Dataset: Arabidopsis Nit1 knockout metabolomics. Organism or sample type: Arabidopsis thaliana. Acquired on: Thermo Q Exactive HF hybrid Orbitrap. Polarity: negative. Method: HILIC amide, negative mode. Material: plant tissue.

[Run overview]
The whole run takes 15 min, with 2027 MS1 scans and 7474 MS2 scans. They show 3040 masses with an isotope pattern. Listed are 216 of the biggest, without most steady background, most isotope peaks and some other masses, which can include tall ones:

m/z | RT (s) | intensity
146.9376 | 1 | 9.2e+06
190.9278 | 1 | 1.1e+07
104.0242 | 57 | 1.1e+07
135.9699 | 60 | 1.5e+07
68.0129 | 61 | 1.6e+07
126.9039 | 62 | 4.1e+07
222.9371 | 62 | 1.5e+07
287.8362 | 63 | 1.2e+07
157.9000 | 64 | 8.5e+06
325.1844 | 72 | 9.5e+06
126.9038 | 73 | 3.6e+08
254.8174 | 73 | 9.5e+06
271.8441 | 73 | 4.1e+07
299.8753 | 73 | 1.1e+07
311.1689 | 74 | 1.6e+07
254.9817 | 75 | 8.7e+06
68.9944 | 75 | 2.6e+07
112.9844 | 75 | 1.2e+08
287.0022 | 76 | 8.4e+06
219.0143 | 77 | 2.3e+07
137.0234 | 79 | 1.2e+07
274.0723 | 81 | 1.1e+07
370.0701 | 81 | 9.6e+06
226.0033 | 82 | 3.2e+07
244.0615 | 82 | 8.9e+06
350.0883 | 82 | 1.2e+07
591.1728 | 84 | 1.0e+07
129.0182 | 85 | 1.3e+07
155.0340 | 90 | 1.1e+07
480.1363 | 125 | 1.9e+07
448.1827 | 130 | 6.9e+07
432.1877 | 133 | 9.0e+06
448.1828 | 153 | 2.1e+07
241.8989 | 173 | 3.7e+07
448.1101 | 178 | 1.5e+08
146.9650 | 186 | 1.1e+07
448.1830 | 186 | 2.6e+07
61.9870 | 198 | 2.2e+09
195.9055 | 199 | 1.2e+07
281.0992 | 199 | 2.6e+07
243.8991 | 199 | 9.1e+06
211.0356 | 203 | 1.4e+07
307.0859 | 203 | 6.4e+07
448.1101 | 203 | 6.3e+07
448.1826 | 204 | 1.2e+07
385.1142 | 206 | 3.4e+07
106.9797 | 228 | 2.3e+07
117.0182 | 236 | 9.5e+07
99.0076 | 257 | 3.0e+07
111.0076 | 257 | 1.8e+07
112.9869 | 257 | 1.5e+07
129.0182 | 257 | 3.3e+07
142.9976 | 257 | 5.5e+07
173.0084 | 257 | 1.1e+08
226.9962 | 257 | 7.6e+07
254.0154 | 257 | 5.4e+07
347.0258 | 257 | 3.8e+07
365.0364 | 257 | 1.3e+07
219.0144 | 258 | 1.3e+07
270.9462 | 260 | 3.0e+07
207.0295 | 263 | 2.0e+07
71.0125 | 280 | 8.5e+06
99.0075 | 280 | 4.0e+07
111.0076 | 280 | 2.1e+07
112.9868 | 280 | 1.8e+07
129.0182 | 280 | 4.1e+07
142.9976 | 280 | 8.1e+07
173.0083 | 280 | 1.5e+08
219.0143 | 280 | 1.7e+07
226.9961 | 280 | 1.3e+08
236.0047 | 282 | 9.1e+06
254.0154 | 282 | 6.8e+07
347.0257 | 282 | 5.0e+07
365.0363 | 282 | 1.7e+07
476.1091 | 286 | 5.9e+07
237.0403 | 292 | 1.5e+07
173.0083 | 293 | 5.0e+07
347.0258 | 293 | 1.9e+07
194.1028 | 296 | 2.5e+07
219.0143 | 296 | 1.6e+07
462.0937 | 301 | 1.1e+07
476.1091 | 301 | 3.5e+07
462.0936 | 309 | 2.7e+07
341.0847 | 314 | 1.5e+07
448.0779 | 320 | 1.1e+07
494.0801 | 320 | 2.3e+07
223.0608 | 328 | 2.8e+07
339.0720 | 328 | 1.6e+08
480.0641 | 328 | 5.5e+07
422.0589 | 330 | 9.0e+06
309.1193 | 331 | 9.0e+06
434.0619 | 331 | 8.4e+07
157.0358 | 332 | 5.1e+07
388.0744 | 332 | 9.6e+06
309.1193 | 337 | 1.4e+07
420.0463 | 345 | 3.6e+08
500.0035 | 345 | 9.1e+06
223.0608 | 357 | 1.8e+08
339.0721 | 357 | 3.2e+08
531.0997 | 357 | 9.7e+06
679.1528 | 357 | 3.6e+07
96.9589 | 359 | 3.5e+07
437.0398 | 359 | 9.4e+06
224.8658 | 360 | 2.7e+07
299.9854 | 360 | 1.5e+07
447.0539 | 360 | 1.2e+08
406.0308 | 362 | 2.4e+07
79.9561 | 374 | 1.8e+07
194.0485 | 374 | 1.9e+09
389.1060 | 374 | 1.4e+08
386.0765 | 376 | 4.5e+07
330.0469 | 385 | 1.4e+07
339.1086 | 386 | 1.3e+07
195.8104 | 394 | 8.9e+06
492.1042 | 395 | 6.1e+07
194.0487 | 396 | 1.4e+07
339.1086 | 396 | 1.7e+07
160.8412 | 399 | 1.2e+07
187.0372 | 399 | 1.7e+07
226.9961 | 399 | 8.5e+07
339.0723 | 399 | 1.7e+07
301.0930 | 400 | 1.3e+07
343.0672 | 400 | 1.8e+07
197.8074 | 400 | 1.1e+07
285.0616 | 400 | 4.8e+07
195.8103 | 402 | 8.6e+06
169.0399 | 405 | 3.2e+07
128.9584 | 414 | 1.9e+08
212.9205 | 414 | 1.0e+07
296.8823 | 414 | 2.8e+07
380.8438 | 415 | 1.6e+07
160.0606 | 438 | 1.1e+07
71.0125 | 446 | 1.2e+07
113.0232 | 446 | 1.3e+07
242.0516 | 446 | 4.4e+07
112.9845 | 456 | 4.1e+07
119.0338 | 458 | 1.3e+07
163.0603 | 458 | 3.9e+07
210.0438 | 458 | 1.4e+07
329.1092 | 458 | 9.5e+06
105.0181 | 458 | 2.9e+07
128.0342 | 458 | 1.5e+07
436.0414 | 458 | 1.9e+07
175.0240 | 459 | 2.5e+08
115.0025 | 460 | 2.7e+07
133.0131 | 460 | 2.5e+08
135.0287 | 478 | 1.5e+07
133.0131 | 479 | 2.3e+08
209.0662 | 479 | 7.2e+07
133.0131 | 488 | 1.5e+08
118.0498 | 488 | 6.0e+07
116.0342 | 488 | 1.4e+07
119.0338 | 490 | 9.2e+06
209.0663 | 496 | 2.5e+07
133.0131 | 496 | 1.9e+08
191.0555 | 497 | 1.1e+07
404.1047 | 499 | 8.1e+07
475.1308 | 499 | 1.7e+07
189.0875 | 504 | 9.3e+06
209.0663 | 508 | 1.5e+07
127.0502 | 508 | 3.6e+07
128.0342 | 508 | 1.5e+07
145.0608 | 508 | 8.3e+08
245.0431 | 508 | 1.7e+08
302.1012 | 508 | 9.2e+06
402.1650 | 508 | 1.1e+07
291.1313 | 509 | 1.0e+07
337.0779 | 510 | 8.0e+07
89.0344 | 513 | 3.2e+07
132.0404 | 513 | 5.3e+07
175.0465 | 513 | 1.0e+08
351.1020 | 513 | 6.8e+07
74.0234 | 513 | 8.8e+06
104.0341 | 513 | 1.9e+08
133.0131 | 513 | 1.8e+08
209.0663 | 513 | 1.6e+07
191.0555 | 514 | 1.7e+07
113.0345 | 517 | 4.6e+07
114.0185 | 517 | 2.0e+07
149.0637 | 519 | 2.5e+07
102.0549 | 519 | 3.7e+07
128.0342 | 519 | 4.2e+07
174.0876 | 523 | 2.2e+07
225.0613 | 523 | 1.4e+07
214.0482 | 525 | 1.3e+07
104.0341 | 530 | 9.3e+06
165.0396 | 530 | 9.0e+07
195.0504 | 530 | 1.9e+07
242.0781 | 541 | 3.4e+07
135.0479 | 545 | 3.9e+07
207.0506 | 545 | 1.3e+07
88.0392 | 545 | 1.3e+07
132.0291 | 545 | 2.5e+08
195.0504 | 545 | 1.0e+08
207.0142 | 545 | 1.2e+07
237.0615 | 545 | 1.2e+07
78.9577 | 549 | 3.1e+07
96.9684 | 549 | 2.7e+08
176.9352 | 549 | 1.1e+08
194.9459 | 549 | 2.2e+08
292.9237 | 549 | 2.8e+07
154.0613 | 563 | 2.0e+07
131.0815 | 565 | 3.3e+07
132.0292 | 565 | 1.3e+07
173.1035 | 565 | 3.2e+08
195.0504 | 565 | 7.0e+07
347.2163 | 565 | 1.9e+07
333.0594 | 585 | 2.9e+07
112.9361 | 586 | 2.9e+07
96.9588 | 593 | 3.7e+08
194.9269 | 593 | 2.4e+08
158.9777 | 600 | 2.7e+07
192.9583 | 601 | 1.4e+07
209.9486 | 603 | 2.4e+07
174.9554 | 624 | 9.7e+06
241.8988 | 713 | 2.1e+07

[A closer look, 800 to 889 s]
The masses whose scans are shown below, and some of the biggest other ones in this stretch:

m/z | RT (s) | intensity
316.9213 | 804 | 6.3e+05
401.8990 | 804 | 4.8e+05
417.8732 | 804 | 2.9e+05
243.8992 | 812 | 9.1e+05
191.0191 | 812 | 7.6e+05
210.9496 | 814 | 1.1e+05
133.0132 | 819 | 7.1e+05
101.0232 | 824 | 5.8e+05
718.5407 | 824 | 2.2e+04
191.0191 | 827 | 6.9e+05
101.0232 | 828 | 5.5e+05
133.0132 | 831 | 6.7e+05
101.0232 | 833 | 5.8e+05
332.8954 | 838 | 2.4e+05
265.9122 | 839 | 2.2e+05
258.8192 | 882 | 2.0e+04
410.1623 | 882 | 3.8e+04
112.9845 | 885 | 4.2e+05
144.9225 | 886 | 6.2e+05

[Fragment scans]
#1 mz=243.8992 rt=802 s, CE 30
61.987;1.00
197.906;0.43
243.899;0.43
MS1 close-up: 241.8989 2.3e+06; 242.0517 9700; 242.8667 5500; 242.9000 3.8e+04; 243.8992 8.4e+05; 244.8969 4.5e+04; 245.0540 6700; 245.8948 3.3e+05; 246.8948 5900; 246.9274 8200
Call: Likely inorganic or metal-containing ion. A better scan would help confirm this.

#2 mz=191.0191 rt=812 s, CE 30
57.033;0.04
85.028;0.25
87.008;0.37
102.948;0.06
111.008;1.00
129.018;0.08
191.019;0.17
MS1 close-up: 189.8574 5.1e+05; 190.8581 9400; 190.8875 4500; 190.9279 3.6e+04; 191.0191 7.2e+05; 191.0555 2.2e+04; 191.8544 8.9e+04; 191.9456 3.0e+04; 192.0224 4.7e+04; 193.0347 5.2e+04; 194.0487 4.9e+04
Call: Level 2: Citric acid | C6H8O7 | [M-H]- | O=C(O)CC(O)(CC(=O)O)C(=O)O. (Carboxylic acids and derivatives)

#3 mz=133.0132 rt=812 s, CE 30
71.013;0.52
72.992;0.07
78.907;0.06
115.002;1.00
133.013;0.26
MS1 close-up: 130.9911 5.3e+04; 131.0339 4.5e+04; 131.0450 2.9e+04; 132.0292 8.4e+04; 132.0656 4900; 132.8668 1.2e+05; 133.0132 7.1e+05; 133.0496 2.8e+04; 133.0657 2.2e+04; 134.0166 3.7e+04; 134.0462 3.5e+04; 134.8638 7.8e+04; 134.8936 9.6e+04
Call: Composition C4H5O5-; not identified further.

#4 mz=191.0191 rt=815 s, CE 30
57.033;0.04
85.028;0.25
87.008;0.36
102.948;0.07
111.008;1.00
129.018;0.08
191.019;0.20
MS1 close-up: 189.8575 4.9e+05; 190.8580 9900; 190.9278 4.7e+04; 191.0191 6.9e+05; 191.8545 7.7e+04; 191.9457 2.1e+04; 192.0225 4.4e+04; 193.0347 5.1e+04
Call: C6H8O7, seen as [M-H]-. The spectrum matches Citric acid, OC(CC(=O)O)(CC(=O)O)C(=O)O (MSI level 2). Class: Organic acids and derivatives > Carboxylic acids and derivatives.

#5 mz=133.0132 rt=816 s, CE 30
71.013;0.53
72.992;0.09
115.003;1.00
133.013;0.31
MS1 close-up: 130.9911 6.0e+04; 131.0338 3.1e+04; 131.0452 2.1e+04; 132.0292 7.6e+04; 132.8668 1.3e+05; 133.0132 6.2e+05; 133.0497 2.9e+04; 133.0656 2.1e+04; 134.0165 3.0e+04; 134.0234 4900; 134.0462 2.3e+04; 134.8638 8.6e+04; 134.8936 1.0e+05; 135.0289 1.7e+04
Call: Composition C4H5O5-; not identified further.

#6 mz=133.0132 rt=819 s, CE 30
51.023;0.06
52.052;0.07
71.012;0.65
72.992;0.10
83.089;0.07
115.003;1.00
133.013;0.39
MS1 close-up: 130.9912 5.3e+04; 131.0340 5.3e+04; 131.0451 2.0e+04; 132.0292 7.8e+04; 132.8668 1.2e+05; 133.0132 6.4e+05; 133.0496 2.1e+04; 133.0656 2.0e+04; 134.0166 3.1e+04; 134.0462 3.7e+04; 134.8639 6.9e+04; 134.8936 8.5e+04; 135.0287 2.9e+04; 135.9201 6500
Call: Composition C4H5O5-; not identified further.

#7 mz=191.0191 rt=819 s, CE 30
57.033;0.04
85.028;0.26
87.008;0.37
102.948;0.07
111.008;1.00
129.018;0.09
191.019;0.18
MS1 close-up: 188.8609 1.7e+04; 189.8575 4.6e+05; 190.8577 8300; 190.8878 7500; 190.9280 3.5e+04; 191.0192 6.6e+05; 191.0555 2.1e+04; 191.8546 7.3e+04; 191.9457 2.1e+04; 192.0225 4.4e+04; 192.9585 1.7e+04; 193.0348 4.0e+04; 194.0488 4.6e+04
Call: [M-H]- of Citric acid (C6H8O7); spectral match. O=C(O)CC(O)(CC(=O)O)C(=O)O. Compound class: Organic acids and derivatives > Carboxylic acids and derivatives.

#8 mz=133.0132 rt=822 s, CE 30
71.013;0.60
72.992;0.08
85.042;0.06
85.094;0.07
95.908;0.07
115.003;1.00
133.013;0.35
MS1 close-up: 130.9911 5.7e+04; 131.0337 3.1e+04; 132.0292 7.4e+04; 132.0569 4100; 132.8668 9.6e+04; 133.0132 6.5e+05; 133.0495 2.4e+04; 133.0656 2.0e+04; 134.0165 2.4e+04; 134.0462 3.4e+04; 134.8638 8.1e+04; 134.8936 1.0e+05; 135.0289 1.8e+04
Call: Composition C4H5O5-; not identified further.

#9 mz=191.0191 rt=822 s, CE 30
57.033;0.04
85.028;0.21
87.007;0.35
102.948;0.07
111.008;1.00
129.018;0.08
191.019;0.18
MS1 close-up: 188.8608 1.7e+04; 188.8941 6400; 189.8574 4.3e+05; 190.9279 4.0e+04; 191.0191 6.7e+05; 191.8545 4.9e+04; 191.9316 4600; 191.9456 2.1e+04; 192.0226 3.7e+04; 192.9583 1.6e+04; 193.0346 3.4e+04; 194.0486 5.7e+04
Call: [M-H]- of Citric acid (C6H8O7); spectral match. O=C(O)CC(O)(CC(=O)O)C(=O)O. Class: Carboxylic acids and derivatives.

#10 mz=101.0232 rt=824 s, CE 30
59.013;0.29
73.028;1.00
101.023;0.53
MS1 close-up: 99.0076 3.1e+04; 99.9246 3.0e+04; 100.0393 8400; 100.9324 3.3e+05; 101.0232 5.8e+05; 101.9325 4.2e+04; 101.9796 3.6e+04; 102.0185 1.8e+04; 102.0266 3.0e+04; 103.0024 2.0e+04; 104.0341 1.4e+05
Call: Composition C4H5O3-; not identified further.

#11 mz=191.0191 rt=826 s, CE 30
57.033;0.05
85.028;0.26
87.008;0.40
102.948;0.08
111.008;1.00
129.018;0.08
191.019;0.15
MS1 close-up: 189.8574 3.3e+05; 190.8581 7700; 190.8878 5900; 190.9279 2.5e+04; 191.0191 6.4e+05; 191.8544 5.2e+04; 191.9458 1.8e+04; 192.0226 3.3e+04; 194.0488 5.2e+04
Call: C6H8O7, seen as [M-H]-. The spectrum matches Citric acid, O=C(O)CC(O)(CC(=O)O)C(=O)O (MSI level 2). No standard was run, so an isomer is possible. Compound class: Organic acids and derivatives > Carboxylic acids and derivatives.

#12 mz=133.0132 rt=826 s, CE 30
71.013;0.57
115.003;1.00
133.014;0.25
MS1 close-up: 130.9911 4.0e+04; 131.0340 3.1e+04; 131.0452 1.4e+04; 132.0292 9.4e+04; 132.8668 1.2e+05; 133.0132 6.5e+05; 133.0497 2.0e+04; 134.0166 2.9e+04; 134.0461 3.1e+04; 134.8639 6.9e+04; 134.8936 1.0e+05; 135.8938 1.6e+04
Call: Composition C4H5O5-; not identified further.

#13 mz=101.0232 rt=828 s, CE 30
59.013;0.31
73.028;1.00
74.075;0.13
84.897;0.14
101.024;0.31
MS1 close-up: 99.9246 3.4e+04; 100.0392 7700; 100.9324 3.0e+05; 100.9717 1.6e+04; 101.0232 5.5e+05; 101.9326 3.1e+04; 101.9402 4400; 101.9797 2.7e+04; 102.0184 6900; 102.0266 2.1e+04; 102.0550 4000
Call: Composition C4H5O3-; not identified further.

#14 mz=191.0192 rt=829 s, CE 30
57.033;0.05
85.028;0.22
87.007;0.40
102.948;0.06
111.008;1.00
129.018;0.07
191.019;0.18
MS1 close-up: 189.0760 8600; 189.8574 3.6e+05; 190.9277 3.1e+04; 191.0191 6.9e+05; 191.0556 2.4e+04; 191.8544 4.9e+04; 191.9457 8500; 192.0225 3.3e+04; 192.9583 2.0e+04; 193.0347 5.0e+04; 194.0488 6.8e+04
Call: Level 2: Citric acid | C6H8O7 | [M-H]- | O=C(O)CC(O)(CC(=O)O)C(=O)O. Class: Carboxylic acids and derivatives.

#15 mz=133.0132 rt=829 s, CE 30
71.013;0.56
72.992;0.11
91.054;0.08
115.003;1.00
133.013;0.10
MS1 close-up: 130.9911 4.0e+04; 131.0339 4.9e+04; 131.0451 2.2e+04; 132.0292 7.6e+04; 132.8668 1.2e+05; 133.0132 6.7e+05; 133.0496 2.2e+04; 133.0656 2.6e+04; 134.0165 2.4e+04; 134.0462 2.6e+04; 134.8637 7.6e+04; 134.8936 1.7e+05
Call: Composition C4H5O5-; not identified further.

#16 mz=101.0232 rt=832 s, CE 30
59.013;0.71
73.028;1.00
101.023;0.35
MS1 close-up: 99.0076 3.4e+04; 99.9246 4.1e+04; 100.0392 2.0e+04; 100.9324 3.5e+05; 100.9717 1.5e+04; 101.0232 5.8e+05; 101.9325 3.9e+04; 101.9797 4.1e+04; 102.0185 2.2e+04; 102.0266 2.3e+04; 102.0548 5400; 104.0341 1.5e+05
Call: Composition C4H5O3-; not identified further.

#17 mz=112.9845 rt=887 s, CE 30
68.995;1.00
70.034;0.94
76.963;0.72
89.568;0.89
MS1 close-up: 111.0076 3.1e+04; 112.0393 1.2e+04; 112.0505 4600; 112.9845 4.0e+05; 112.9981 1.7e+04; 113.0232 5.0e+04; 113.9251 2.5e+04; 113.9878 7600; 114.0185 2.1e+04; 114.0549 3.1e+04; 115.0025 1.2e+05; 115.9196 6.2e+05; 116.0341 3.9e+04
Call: Composition C2F3O2-; not identified further. A better scan would help confirm this. Some main peaks are unassigned, so the spectrum may be mixed.

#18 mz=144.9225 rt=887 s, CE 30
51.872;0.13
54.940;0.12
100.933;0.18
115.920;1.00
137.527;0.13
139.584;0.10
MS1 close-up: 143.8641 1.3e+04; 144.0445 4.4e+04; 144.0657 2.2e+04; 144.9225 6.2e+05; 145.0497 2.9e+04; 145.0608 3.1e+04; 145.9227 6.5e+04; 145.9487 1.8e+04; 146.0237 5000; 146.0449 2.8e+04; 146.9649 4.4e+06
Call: Likely inorganic or metal-containing ion. A better scan would help confirm this.

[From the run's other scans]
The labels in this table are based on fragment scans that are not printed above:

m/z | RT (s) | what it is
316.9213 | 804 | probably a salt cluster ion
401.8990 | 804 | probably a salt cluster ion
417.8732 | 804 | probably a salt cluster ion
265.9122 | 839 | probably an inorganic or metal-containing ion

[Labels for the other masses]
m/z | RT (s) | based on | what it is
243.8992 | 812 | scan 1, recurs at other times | probably an inorganic or metal-containing ion (perhaps background, or a peak's tail)
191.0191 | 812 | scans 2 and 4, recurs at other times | putatively Citric acid, C6H8O7 [M-H]- (perhaps background, or a peak's tail)
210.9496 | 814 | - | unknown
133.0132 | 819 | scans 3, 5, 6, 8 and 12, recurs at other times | C4H5O5- (perhaps background, or a peak's tail)
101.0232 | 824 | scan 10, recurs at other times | C4H5O3- (perhaps background, or a peak's tail)
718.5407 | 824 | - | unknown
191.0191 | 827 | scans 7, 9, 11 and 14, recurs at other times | putatively Citric acid, C6H8O7 [M-H]- (perhaps background, or a peak's tail)
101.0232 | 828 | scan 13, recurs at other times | C4H5O3- (perhaps background, or a peak's tail)
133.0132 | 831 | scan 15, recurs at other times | C4H5O5- (perhaps background, or a peak's tail)
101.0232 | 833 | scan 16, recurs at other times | C4H5O3- (perhaps background, or a peak's tail)
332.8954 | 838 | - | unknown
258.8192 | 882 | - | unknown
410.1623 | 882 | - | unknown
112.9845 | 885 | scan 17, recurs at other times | probably C2F3O2- (the spectrum may be mixed) (perhaps background, or a peak's tail)
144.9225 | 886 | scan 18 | probably an inorganic or metal-containing ion